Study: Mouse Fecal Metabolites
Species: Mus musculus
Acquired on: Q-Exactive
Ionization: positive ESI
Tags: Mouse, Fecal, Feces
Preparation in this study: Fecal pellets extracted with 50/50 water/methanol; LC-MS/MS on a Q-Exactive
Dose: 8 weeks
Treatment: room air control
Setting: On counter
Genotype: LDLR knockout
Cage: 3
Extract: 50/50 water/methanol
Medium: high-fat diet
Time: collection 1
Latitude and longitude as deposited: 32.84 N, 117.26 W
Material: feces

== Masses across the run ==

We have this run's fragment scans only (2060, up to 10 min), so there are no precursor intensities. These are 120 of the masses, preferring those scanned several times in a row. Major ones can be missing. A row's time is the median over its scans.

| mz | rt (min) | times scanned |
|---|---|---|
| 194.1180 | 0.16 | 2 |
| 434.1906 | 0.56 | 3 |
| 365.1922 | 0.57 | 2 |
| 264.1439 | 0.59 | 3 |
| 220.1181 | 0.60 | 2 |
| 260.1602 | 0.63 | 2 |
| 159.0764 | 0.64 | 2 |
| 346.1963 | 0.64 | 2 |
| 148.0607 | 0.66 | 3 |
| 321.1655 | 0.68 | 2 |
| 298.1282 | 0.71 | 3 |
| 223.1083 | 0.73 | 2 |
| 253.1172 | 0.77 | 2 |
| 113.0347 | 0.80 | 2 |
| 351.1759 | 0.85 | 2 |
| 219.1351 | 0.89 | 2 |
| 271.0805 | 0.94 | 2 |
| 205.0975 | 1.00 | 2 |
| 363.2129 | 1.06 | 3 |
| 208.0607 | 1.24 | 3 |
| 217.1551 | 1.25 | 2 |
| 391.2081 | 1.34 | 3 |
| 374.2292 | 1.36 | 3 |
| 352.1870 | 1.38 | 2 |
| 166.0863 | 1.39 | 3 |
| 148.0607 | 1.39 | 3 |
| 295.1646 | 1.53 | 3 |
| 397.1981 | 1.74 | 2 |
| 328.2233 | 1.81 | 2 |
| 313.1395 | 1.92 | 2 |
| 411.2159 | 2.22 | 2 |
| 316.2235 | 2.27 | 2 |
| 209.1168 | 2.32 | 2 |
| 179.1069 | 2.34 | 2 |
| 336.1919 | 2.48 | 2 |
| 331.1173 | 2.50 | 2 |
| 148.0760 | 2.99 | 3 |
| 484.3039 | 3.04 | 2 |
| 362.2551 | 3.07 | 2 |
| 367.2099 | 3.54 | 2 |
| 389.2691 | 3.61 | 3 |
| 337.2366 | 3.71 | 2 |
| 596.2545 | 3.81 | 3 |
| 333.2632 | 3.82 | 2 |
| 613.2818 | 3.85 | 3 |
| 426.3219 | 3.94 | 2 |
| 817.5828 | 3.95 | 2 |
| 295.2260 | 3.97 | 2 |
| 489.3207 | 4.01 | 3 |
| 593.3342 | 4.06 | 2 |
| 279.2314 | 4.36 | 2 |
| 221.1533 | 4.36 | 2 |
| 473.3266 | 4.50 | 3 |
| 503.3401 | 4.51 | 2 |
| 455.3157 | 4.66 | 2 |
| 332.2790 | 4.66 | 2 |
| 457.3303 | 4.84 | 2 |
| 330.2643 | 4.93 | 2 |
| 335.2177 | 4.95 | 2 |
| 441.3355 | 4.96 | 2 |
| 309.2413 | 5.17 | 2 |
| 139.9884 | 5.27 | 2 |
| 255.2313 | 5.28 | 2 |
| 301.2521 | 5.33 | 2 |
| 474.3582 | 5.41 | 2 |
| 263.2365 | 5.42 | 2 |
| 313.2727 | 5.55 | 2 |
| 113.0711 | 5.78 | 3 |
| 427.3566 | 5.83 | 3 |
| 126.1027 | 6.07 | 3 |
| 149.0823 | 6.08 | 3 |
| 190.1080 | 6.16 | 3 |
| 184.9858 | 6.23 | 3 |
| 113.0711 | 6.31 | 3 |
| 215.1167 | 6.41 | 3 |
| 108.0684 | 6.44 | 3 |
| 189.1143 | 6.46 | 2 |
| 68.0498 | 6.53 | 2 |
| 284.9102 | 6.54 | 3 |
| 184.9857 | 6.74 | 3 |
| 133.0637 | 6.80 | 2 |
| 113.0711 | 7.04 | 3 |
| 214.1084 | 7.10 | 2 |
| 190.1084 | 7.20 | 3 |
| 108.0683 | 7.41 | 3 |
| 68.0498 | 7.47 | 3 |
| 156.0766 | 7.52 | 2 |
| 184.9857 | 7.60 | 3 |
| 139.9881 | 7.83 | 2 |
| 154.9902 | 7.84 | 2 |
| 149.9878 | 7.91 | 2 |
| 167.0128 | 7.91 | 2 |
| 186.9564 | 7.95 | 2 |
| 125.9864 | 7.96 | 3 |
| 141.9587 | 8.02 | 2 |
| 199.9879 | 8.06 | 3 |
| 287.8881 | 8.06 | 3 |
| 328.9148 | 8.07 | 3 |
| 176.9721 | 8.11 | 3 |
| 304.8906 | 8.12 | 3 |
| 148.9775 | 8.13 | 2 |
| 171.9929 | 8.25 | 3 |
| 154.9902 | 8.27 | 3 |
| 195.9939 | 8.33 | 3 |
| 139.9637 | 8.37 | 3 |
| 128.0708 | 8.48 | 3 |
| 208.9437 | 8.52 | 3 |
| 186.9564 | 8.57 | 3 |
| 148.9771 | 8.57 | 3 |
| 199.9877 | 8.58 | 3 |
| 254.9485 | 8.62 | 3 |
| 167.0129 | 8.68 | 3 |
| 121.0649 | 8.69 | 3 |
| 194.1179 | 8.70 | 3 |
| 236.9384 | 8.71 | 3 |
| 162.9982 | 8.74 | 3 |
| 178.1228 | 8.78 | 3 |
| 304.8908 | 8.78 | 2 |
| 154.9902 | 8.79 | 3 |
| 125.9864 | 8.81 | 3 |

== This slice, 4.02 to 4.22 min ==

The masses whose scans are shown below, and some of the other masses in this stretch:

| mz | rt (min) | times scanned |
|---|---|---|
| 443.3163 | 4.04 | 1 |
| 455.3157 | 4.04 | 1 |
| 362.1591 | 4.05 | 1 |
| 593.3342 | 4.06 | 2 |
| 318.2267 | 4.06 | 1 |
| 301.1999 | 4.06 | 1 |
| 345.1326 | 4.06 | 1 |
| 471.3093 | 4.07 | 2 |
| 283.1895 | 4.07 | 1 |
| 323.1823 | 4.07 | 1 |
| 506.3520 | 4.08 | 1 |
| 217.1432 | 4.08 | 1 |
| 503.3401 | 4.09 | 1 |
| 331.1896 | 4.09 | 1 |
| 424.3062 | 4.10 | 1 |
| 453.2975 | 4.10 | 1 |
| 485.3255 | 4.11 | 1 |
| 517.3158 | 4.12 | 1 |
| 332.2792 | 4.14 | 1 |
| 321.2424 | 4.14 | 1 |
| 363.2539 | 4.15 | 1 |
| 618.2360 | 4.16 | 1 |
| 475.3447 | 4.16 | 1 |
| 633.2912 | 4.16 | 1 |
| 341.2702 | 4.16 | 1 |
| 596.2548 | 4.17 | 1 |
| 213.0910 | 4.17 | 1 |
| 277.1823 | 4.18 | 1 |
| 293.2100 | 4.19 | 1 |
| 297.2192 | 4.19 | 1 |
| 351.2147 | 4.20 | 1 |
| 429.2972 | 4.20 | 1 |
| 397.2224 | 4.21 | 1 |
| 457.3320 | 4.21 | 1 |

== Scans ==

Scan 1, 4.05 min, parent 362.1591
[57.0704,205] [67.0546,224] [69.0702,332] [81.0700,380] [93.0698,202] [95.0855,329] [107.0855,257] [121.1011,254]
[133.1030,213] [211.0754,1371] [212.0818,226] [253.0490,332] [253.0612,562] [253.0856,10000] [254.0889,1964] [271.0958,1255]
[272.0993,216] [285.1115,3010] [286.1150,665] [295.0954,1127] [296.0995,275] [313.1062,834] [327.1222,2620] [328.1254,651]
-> Ion C19H24NO6+, likely [M+NH4]+ of C19H20O6; structure open.
Structure candidates for C19H20O6 [M+NH4]+, most likely first: COC(=O)CCc1ccc(O)c(-c2cc(CCC(=O)O)ccc2O)c1 (in silico): 0.07 | COC(=O)CCc1ccc(Oc2cc(CCC(=O)O)ccc2O)cc1 (in silico): 0.03 | none of these: 0.90
Peak assignments: 327.1222 C19H19O5+ (loss of H2O + NH3) | 313.1062 C18H17O5+ | 295.0954 C18H15O4+ | 285.1115 C17H17O4+ (loss of C2H7NO2) | 271.0958 C16H15O4+ (loss of C3H9NO2) | 253.0856 C16H13O3+ | 211.0754 C14H11O2+ (loss of C5H13NO4)

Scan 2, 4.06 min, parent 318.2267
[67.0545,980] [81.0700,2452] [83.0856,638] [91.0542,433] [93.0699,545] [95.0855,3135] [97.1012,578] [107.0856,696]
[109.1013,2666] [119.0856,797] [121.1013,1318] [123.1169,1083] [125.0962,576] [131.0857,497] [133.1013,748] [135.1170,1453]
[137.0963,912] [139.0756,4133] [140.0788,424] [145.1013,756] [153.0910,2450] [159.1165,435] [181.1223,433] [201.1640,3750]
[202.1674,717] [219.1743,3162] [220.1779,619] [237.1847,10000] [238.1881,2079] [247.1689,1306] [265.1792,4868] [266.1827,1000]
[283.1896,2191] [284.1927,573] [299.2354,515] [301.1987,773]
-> Ion C16H32NO5+, likely [M+NH4]+ of C16H28O5; structure open.
Peak assignments: 283.1896 C16H27O4+ (loss of H2O + NH3) | 265.1792 C16H25O3+ (loss of 2 H2O + NH3) | 247.1689 C16H23O2+ | 237.1847 C15H25O2+ | 219.1743 C15H23O+ | 201.1640 C15H21+ | 159.1165 C12H15+ | 153.0910 C9H13O2+ | 145.1013 C11H13+ | 139.0756 C8H11O2+ | 137.0963 C9H13O+ | 135.1170 C10H15+ | 133.1013 C10H13+ | 131.0857 C10H11+ | 125.0962 C8H13O+ (loss of C8H19NO4) | 123.1169 C9H15+ (loss of C7H17NO5) | 119.0856 C9H11+ | 109.1013 C8H13+ | 107.0856 C8H11+ | 97.1012 C7H13+ | 95.0855 C7H11+ | 93.0699 C7H9+ | 91.0542 C7H7+ | 83.0856 C6H11+ | 81.0700 C6H9+ | 67.0545 C5H7+

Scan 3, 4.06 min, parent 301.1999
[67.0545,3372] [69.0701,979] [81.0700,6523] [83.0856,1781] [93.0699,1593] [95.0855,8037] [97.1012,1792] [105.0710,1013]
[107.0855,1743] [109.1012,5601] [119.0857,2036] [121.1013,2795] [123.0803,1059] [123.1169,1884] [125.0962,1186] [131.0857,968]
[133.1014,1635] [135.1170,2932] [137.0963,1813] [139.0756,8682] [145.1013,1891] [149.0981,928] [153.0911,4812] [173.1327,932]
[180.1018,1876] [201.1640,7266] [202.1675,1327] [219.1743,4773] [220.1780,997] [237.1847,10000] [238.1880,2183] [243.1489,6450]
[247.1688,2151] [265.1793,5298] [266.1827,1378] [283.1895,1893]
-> Elutes with scan 2, and the two masses fit one molecule, C16H28O5, as [M+NH4]+ there and [M+H]+ here. That would make the ion C16H29O5+.
Structure candidates for C16H28O5 [M+H]+, most likely first: O=C(O)CCCCCCCC(=O)CCCCCCC(=O)O (in silico): 0.11 | none of these: 0.89
Peak assignments: 283.1895 C16H27O4+ (loss of H2O) | 265.1793 C16H25O3+ (loss of 2 H2O) | 247.1688 C16H23O2+ (loss of 3 H2O) | 237.1847 C15H25O2+ (loss of CH2O2 + H2O) | 219.1743 C15H23O+ | 201.1640 C15H21+ | 173.1327 C13H17+ | 153.0911 C9H13O2+ (loss of C7H16O3) | 145.1013 C11H13+ | 139.0756 C8H11O2+ (loss of C8H18O3) | 137.0963 C9H13O+ (loss of C7H16O4) | 135.1170 C10H15+ (loss of C6H14O5) | 133.1014 C10H13+ | 131.0857 C10H11+ | 125.0962 C8H13O+ (loss of C8H16O4) | 123.1169 C9H15+ (loss of C7H14O5) | 123.0803 C8H11O+ (loss of C8H18O4) | 119.0857 C9H11+ | 109.1012 C8H13+ (loss of C8H16O5) | 107.0855 C8H11+ (loss of C8H18O5) | 105.0710 C8H9+ | 97.1012 C7H13+ | 95.0855 C7H11+ | 93.0699 C7H9+ | 83.0856 C6H11+ | 81.0700 C6H9+ | 69.0701 C5H9+ | 67.0545 C5H7+

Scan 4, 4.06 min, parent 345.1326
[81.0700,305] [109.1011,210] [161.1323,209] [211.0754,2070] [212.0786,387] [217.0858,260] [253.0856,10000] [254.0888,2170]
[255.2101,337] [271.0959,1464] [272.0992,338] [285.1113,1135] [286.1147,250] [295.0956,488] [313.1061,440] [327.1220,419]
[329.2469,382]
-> Comes out with scan 1, and together they fit one molecule, C19H20O6, as [M+NH4]+ there and [M+H]+ here. That would make the ion C19H21O6+.
Peak assignments: 327.1220 C19H19O5+ (loss of H2O) | 313.1061 C18H17O5+ (loss of CH4O) | 295.0956 C18H15O4+ | 285.1113 C17H17O4+ (loss of C2H4O2) | 271.0959 C16H15O4+ (loss of C3H6O2) | 253.0856 C16H13O3+ (loss of C3H8O3) | 211.0754 C14H11O2+ (loss of C5H10O4)

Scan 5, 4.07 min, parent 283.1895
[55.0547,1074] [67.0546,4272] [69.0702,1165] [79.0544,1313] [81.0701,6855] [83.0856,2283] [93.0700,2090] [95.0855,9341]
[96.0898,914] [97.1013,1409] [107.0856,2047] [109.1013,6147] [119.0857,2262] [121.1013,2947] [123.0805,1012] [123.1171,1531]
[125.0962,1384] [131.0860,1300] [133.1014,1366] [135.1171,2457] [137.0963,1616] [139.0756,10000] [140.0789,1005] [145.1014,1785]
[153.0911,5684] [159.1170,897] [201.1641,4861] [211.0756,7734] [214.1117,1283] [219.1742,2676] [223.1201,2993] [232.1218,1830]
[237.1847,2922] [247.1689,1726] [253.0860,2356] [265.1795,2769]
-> Comes out with scan 2, and the two masses fit one molecule, C16H28O5, as [M+NH4]+ there and [M+H-H2O]+ here. That would make the ion C16H27O4+.
Peak assignments: 265.1795 C16H25O3+ (loss of H2O) | 247.1689 C16H23O2+ (loss of 2 H2O) | 237.1847 C15H25O2+ (loss of CH2O2) | 219.1742 C15H23O+ (loss of CH2O2 + H2O) | 201.1641 C15H21+ | 153.0911 C9H13O2+ (loss of C7H14O2) | 145.1014 C11H13+ | 139.0756 C8H11O2+ (loss of C8H16O2) | 137.0963 C9H13O+ (loss of C7H14O3) | 135.1171 C10H15+ (loss of C6H12O4) | 133.1014 C10H13+ (loss of C6H14O4) | 131.0860 C10H11+ | 125.0962 C8H13O+ (loss of C8H14O3) | 123.1171 C9H15+ (loss of C7H12O4) | 123.0805 C8H11O+ (loss of C8H16O3) | 119.0857 C9H11+ (loss of C7H16O4) | 109.1013 C8H13+ (loss of C8H14O4) | 107.0856 C8H11+ (loss of C8H16O4) | 97.1013 C7H13+ (loss of C9H14O4) | 95.0855 C7H11+ (loss of C9H16O4) | 93.0700 C7H9+ (loss of C9H18O4) | 83.0856 C6H11+ | 81.0701 C6H9+ | 79.0544 C6H7+ | 69.0702 C5H9+ | 67.0546 C5H7+ | 55.0547 C4H7+

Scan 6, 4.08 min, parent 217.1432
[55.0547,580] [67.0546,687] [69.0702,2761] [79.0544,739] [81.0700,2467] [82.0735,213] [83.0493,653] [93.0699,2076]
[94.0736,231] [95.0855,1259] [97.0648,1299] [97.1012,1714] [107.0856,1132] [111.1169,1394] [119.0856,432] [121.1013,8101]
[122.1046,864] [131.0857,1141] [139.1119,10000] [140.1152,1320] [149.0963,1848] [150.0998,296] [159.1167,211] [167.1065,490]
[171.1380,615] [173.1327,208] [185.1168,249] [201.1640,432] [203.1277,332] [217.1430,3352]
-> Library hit: 10-Methoxy-10-oxodecanoic acid; C11H20O4; [M+H]+; COC(=O)CCCCCCCCC(=O)O.
Peak assignments: 217.1430 C11H21O4+ precursor | 203.1277 C10H19O4+ (loss of CH2) | 185.1168 C10H17O3+ (loss of CH4O) | 171.1380 C10H19O2+ (loss of CH2O2) | 167.1065 C10H15O2+ | 149.0963 C10H13O+ | 139.1119 C9H15O+ (loss of C2H6O3) | 131.0857 C10H11+ | 119.0856 C9H11+ | 111.1169 C8H15+ (loss of C3H6O4) | 107.0856 C8H11+ | 97.1012 C7H13+ (loss of C4H8O4) | 97.0648 C6H9O+ (loss of C5H12O3) | 95.0855 C7H11+ (loss of C4H10O4) | 93.0699 C7H9+ | 83.0493 C5H7O+ (loss of C6H14O3) | 81.0700 C6H9+ (loss of C5H12O4) | 79.0544 C6H7+ | 69.0702 C5H9+ (loss of C6H12O4) | 67.0546 C5H7+ (loss of C6H14O4) | 55.0547 C4H7+ (loss of C7H14O4)

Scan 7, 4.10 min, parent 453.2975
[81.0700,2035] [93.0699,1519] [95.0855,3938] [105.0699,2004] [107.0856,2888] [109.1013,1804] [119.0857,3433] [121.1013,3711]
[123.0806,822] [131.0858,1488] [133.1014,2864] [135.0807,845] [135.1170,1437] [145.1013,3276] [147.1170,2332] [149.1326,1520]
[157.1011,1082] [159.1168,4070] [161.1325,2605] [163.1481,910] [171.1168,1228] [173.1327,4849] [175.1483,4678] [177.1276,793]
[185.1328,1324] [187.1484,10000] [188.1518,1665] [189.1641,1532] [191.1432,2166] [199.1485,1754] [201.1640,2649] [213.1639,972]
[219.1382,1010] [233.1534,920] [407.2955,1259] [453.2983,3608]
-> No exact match. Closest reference: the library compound, CC1(C(=O)O)CCC2(C)CCC3(C)C(=C2C1)CC(=O)C1C2(C)CCC(=O)C(C)(C)C2CCC13C ([M+H]+ 469.3312), shifted by -16.0313 (-CH4). Formula C29H40O4, [M+H]+. The link is tentative.
Peak assignments: 453.2983 C29H41O4+ precursor | 407.2955 C28H39O2+ (loss of CH2O2) | 199.1485 C15H19+ | 189.1641 C14H21+ | 187.1484 C14H19+ | 177.1276 C12H17O+ | 175.1483 C13H19+ | 173.1327 C13H17+ | 171.1168 C13H15+ | 163.1481 C12H19+ | 161.1325 C12H17+ | 159.1168 C12H15+ | 157.1011 C12H13+ | 149.1326 C11H17+ | 147.1170 C11H15+ | 145.1013 C11H13+ | 135.1170 C10H15+ | 135.0807 C9H11O+ | 133.1014 C10H13+ | 131.0858 C10H11+ | 123.0806 C8H11O+ | 119.0857 C9H11+ | 109.1013 C8H13+ | 107.0856 C8H11+ | 105.0699 C8H9+ | 95.0855 C7H11+ | 93.0699 C7H9+ | 81.0700 C6H9+

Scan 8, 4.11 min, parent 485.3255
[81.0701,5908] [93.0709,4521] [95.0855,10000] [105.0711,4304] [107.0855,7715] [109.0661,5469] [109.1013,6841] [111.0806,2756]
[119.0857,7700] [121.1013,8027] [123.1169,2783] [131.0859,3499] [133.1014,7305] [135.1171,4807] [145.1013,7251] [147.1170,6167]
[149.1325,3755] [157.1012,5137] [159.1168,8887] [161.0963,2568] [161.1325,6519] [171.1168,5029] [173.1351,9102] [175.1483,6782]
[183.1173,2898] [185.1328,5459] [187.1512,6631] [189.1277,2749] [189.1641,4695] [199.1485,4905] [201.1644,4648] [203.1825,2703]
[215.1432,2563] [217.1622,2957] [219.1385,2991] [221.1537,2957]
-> Ion formula C30H45O5+; adduct and structure open. Class: Prenol lipids.
Peak assignments: 221.1537 C14H21O2+ | 219.1385 C14H19O2+ | 215.1432 C15H19O+ | 201.1644 C15H21+ | 199.1485 C15H19+ | 189.1641 C14H21+ | 189.1277 C13H17O+ | 185.1328 C14H17+ | 183.1173 C14H15+ | 175.1483 C13H19+ | 171.1168 C13H15+ | 161.1325 C12H17+ | 161.0963 C11H13O+ | 159.1168 C12H15+ | 157.1012 C12H13+ | 149.1325 C11H17+ | 147.1170 C11H15+ | 145.1013 C11H13+ | 135.1171 C10H15+ | 133.1014 C10H13+ | 131.0859 C10H11+ | 123.1169 C9H15+ | 119.0857 C9H11+ | 111.0806 C7H11O+ | 109.1013 C8H13+ | 109.0661 C7H9O+ | 107.0855 C8H11+ | 105.0711 C8H9+ | 95.0855 C7H11+ | 93.0709 C7H9+ | 81.0701 C6H9+

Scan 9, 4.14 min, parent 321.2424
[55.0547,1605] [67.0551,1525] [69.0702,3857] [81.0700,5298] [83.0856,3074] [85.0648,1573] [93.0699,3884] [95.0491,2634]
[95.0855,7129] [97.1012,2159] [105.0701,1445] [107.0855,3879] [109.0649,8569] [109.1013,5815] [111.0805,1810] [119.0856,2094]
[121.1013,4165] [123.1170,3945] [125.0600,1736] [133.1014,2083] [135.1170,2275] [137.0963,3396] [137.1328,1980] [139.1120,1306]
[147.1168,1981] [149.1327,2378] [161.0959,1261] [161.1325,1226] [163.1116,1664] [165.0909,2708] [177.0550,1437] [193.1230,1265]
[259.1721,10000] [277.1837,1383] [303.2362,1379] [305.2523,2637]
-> Ion formula C20H33O3+; adduct and structure open.
Structure candidates for C20H32O3 [M+H]+, most likely first: CC1=CC(=O)CC2C1(C)CCC(C)C2(C)CCC(C)CC(=O)O: 0.06 | 6-Oxocativic acid, CC1=CC(=O)C2C(C)(C)CCCC2(C)C1CCC(C)CC(=O)O: 0.03 | CC(C)(O)C1=CC23CCC4C(C)(C)CCCC4(C)C2CC1OO3: 0.03 | none of these: 0.88
Peak assignments: 193.1230 C12H17O2+ (loss of C8H16O) | 165.0909 C10H13O2+ (loss of C10H20O) | 163.1116 C11H15O+ (loss of C9H18O2) | 161.1325 C12H17+ (loss of C8H16O3) | 161.0959 C11H13O+ (loss of C9H20O2) | 149.1327 C11H17+ (loss of C9H16O3) | 147.1168 C11H15+ (loss of C9H18O3) | 139.1120 C9H15O+ (loss of C11H18O2) | 137.1328 C10H17+ (loss of C10H16O3) | 137.0963 C9H13O+ (loss of C11H20O2) | 135.1170 C10H15+ (loss of C10H18O3) | 133.1014 C10H13+ (loss of C10H20O3) | 125.0600 C7H9O2+ (loss of C13H24O) | 123.1170 C9H15+ (loss of C11H18O3) | 119.0856 C9H11+ | 111.0805 C7H11O+ | 109.1013 C8H13+ | 109.0649 C7H9O+ | 107.0855 C8H11+ | 105.0701 C8H9+ | 97.1012 C7H13+ | 95.0855 C7H11+ | 95.0491 C6H7O+ | 93.0699 C7H9+ | 85.0648 C5H9O+ | 83.0856 C6H11+ | 81.0700 C6H9+ | 69.0702 C5H9+ | 67.0551 C5H7+ | 55.0547 C4H7+

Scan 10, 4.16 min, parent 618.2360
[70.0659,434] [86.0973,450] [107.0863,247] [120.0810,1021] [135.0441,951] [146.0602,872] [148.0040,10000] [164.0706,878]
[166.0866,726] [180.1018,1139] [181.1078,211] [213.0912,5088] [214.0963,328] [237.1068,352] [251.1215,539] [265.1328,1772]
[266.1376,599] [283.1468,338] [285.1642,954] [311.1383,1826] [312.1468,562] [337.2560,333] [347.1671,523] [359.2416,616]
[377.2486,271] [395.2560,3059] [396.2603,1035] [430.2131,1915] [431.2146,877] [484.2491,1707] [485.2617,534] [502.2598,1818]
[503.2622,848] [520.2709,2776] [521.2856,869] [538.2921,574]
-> Ion C26H45NNaO10S2+, likely [M+Na]+ of C26H45NO10S2; structure open.
Structure candidates for C26H45NO10S2 [M+Na]+, most likely first: 3-Sulfocholyltaurine, CC(CCC(=O)NCCS(=O)(=O)O)C1CCC2C3C(O)CC4CC(OS(=O)(=O)O)CCC4(C)C3CC(O)C12C: 0.09 | CC(CCC(=O)NCCS(=O)(=O)O)C1CCC2C3C(OS(=O)(=O)O)C(O)C4CC(O)CCC4(C)C3CCC12C: 0.06 | CC(CCC(=O)NCCS(=O)(=O)O)C1CCC2C3C(OS(=O)(=O)O)CC4CC(O)CCC4(C)C3CC(O)C12C: 0.03 | none of these: 0.82
Peak assignments: 520.2709 C26H43NNaO6S+ (loss of H2O4S) | 430.2131 C17H36NO9S+ (loss of C9H9NaOS) | 180.1018 C10H14NO2+ | 166.0866 C9H12NO2+ | 164.0706 C9H10NO2+ | 146.0602 C9H8NO+ | 135.0441 C8H7O2+ | 120.0810 C8H10N+ | 86.0973 C5H12N+ | 70.0659 C4H8N+

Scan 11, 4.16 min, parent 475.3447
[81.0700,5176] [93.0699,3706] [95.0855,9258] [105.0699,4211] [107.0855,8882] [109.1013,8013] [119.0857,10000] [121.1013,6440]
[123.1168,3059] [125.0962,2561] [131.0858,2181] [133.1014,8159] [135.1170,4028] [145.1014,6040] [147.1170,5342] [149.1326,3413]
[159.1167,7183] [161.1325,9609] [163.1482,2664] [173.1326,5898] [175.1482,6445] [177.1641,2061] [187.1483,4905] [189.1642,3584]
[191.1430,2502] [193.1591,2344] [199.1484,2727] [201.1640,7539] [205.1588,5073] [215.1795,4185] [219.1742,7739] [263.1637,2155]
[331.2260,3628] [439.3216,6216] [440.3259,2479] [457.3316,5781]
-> Ion formula C29H47O5+; adduct and structure open.
Peak assignments: 457.3316 C29H45O4+ (loss of H2O) | 439.3216 C29H43O3+ (loss of 2 H2O) | 331.2260 C21H31O3+ (loss of C8H16O2) | 263.1637 C16H23O3+ | 219.1742 C15H23O+ | 215.1795 C16H23+ | 205.1588 C14H21O+ | 201.1640 C15H21+ | 199.1484 C15H19+ | 193.1591 C13H21O+ | 191.1430 C13H19O+ | 189.1642 C14H21+ | 187.1483 C14H19+ | 177.1641 C13H21+ | 175.1482 C13H19+ | 173.1326 C13H17+ | 163.1482 C12H19+ | 161.1325 C12H17+ | 159.1167 C12H15+ | 149.1326 C11H17+ | 147.1170 C11H15+ | 145.1014 C11H13+ | 135.1170 C10H15+ | 133.1014 C10H13+ | 131.0858 C10H11+ | 125.0962 C8H13O+ | 123.1168 C9H15+ | 119.0857 C9H11+ | 109.1013 C8H13+ | 107.0855 C8H11+ | 105.0699 C8H9+ | 95.0855 C7H11+ | 93.0699 C7H9+ | 81.0700 C6H9+

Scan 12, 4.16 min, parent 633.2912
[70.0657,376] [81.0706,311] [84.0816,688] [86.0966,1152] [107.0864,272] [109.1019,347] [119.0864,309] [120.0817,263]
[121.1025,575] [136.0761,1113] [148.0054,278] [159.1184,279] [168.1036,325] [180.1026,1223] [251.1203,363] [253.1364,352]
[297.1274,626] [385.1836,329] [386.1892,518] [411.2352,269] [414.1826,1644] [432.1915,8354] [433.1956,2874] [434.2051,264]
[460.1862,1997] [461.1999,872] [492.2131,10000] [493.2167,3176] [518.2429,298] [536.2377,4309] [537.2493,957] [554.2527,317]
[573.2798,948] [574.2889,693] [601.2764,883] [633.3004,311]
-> Small ions: 86.0966 C5H12N+, 84.0816 C5H10N+.

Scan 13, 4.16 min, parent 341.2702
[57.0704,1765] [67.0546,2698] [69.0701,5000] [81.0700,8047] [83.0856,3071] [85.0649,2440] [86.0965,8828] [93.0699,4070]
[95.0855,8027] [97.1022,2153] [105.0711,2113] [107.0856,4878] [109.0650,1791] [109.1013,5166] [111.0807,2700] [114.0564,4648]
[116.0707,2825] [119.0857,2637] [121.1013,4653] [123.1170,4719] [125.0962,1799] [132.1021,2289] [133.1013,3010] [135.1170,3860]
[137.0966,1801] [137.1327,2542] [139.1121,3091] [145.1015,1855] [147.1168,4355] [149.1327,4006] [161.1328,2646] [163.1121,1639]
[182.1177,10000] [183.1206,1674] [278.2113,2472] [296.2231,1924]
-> Small ions: 149.1327 C11H17+, 137.1327 C10H17+, 135.1170 C10H15+, 133.1013 C10H13+, 123.1170 C9H15+, 119.0857 C9H11+, 116.0707 C5H10NO2+, 109.1013 C8H13+, 107.0856 C8H11+, 105.0711 C8H9+, 97.1022 C7H13+, 95.0855 C7H11+, 93.0699 C7H9+, 86.0965 C5H12N+, 83.0856 C6H11+, 81.0700 C6H9+, 69.0701 C5H9+, 67.0546 C5H7+, 57.0704 C4H9+.

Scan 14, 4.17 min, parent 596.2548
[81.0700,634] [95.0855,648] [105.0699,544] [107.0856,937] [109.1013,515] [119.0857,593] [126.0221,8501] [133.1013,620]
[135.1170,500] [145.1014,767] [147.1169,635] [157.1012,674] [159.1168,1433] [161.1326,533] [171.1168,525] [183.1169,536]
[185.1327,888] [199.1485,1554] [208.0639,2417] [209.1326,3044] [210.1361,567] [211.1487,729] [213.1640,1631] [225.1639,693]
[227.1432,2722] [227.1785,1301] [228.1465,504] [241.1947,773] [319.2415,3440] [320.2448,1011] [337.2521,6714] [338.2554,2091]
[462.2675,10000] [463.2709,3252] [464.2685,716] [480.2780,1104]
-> Comes out with scan 10, and together they fit one molecule, C26H45NO10S2, as [M+Na]+ there and [M+H]+ here. [M+H]+ of C26H45NO10S2; a weak lead is 3-Sulfocholyltaurine, CC(CCC(=O)NCCS(=O)(=O)O)C1CCC2C3C(O)CC4CC(OS(=O)(=O)O)CCC4(C)C3CC(O)C12C or something close to it.
Structure candidates for C26H45NO10S2 [M+H]+, most likely first: 3-Sulfocholyltaurine, CC(CCC(=O)NCCS(=O)(=O)O)C1CCC2C3C(O)CC4CC(OS(=O)(=O)O)CCC4(C)C3CC(O)C12C: 0.40 | CC(CCC(=O)NCCS(=O)(=O)O)C1CCC2C3C(OS(=O)(=O)O)CC4CC(O)CCC4(C)C3CC(O)C12C: 0.13 | CC(CCC(=O)NCCS(=O)(=O)O)C1CCC2C3C(OS(=O)(=O)O)C(O)C4CC(O)CCC4(C)C3CCC12C: 0.06 | none of these: 0.41
Peak assignments: 464.2685 C22H42NO7S+ (loss of C4H4O3S) | 337.2521 C24H33O+ | 319.2415 C24H31+ | 241.1947 C18H25+ | 227.1785 C17H23+ | 227.1432 C16H19O+ | 225.1639 C17H21+ | 213.1640 C16H21+ | 211.1487 C16H19+ | 209.1326 C16H17+ | 208.0639 C7H14NO4S+ | 199.1485 C15H19+ | 185.1327 C14H17+ | 183.1169 C14H15+ | 171.1168 C13H15+ | 161.1326 C12H17+ | 159.1168 C12H15+ | 157.1012 C12H13+ | 147.1169 C11H15+ | 145.1014 C11H13+ | 135.1170 C10H15+ | 133.1013 C10H13+ | 126.0221 C2H8NO3S+ | 119.0857 C9H11+ | 109.1013 C8H13+ | 107.0856 C8H11+ | 105.0699 C8H9+ | 95.0855 C7H11+ | 81.0700 C6H9+

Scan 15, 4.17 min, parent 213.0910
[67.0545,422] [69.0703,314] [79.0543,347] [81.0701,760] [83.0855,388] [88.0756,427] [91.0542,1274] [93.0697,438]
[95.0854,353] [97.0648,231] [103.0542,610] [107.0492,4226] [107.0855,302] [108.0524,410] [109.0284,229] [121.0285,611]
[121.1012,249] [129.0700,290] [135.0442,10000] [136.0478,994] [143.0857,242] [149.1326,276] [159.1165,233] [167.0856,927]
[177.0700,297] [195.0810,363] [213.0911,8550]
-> Ion formula C14H13O2+; adduct and structure open. Class: Stilbenes.
Peak assignments: 213.0911 C14H13O2+ precursor | 167.0856 C13H11+ (loss of CH2O2) | 135.0442 C8H7O2+ (loss of C6H6) | 121.0285 C7H5O2+ (loss of C7H8) | 107.0492 C7H7O+ (loss of C7H6O) | 103.0542 C8H7+ (loss of C6H6O2) | 93.0697 C7H9+ (loss of C7H4O2) | 91.0542 C7H7+ (loss of C7H6O2) | 81.0701 C6H9+ (loss of C8H4O2) | 67.0545 C5H7+ (loss of C9H6O2)

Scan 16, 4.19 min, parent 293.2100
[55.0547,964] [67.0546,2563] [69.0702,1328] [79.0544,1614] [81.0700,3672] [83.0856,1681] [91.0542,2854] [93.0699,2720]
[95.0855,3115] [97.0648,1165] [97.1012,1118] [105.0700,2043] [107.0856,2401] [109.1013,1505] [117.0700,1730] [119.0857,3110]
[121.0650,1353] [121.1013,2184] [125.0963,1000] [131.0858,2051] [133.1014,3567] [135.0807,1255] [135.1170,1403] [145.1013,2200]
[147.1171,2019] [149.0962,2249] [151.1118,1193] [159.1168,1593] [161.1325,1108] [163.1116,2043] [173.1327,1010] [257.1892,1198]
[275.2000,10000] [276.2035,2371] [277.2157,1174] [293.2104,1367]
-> Ion formula C18H29O3+; adduct and structure open.
Peak assignments: 293.2104 C18H29O3+ precursor | 275.2000 C18H27O2+ (loss of H2O) | 257.1892 C18H25O+ (loss of 2 H2O) | 173.1327 C13H17+ (loss of C5H12O3) | 163.1116 C11H15O+ (loss of C7H14O2) | 161.1325 C12H17+ (loss of C6H12O3) | 159.1168 C12H15+ (loss of C6H14O3) | 151.1118 C10H15O+ (loss of C8H14O2) | 149.0962 C10H13O+ (loss of C8H16O2) | 147.1171 C11H15+ (loss of C7H14O3) | 145.1013 C11H13+ (loss of C7H16O3) | 135.1170 C10H15+ (loss of C8H14O3) | 135.0807 C9H11O+ (loss of C9H18O2) | 133.1014 C10H13+ (loss of C8H16O3) | 131.0858 C10H11+ (loss of C8H18O3) | 125.0963 C8H13O+ (loss of C10H16O2) | 121.0650 C8H9O+ (loss of C10H20O2) | 119.0857 C9H11+ (loss of C9H18O3) | 117.0700 C9H9+ (loss of C9H20O3) | 109.1013 C8H13+ (loss of C10H16O3) | 107.0856 C8H11+ (loss of C10H18O3) | 105.0700 C8H9+ (loss of C10H20O3) | 97.1012 C7H13+ (loss of C11H16O3) | 97.0648 C6H9O+ (loss of C12H20O2) | 95.0855 C7H11+ (loss of C11H18O3) | 93.0699 C7H9+ | 91.0542 C7H7+ | 83.0856 C6H11+ | 81.0700 C6H9+ | 79.0544 C6H7+ | 69.0702 C5H9+ | 67.0546 C5H7+ | 55.0547 C4H7+

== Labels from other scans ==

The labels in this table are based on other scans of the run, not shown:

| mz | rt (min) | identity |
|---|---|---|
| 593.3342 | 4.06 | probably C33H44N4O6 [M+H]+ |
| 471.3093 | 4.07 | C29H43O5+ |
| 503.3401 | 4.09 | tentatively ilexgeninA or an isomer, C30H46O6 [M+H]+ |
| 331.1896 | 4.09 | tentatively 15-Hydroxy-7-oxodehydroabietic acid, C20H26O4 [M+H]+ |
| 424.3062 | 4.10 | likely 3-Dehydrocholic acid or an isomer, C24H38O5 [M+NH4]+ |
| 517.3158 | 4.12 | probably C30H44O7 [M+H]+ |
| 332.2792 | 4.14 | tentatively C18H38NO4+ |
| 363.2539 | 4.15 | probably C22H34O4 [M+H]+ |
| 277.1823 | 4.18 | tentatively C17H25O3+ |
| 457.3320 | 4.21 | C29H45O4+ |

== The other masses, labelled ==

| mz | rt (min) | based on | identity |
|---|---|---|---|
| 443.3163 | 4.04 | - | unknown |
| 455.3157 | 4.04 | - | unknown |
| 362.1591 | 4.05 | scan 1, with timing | probably [M+NH4]+ of the molecule that gives 345.1326 (C19H20O6) |
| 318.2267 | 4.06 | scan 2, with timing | probably [M+NH4]+ of the molecule that gives 301.1999 (C16H28O5) |
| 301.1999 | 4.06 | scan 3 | probably C16H28O5 [M+H]+ |
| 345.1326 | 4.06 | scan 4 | probably C19H20O6 [M+H]+ |
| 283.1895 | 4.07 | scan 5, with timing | probably [M+H-H2O]+ of the molecule that gives 301.1999 (C16H28O5) |
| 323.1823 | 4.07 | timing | probably [M+Na]+ of the molecule that gives 301.1999 (C16H28O5) |
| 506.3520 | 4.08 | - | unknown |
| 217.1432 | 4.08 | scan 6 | putatively 10-Methoxy-10-oxodecanoic acid, C11H20O4 [M+H]+, usually a lab contaminant |
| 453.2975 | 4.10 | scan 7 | probably C29H40O4 [M+H]+ |
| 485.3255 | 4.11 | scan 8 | C30H45O5+ |
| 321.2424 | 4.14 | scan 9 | C20H33O3+ |
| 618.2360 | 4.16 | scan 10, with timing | probably [M+Na]+ of the molecule that gives 596.2548 (tentatively 3-Sulfocholyltaurine or an isomer) |
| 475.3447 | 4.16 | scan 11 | C29H47O5+ |
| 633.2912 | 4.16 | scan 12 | unknown |
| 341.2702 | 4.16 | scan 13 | unknown |
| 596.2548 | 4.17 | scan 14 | tentatively 3-Sulfocholyltaurine or an isomer, C26H45NO10S2 [M+H]+ |
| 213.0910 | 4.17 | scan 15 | C14H13O2+ |
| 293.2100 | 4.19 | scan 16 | C18H29O3+ |
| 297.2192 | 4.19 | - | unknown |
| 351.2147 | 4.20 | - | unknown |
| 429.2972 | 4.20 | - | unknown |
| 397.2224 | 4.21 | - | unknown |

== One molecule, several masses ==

- At 4.06 min, 4 masses probably come from one molecule, C16H28O5: 301.1999 [M+H]+, 323.1823 [M+Na]+, 318.2267 [M+NH4]+ and 283.1895 [M+H-H2O]+.
- At 4.06 min, 2 masses probably come from one molecule, C19H20O6: 345.1326 [M+H]+ and 362.1591 [M+NH4]+.
- At 4.17 min, 2 masses probably come from one molecule, tentatively 3-Sulfocholyltaurine or an isomer (C26H45NO10S2): 596.2548 [M+H]+ and 618.2360 [M+Na]+.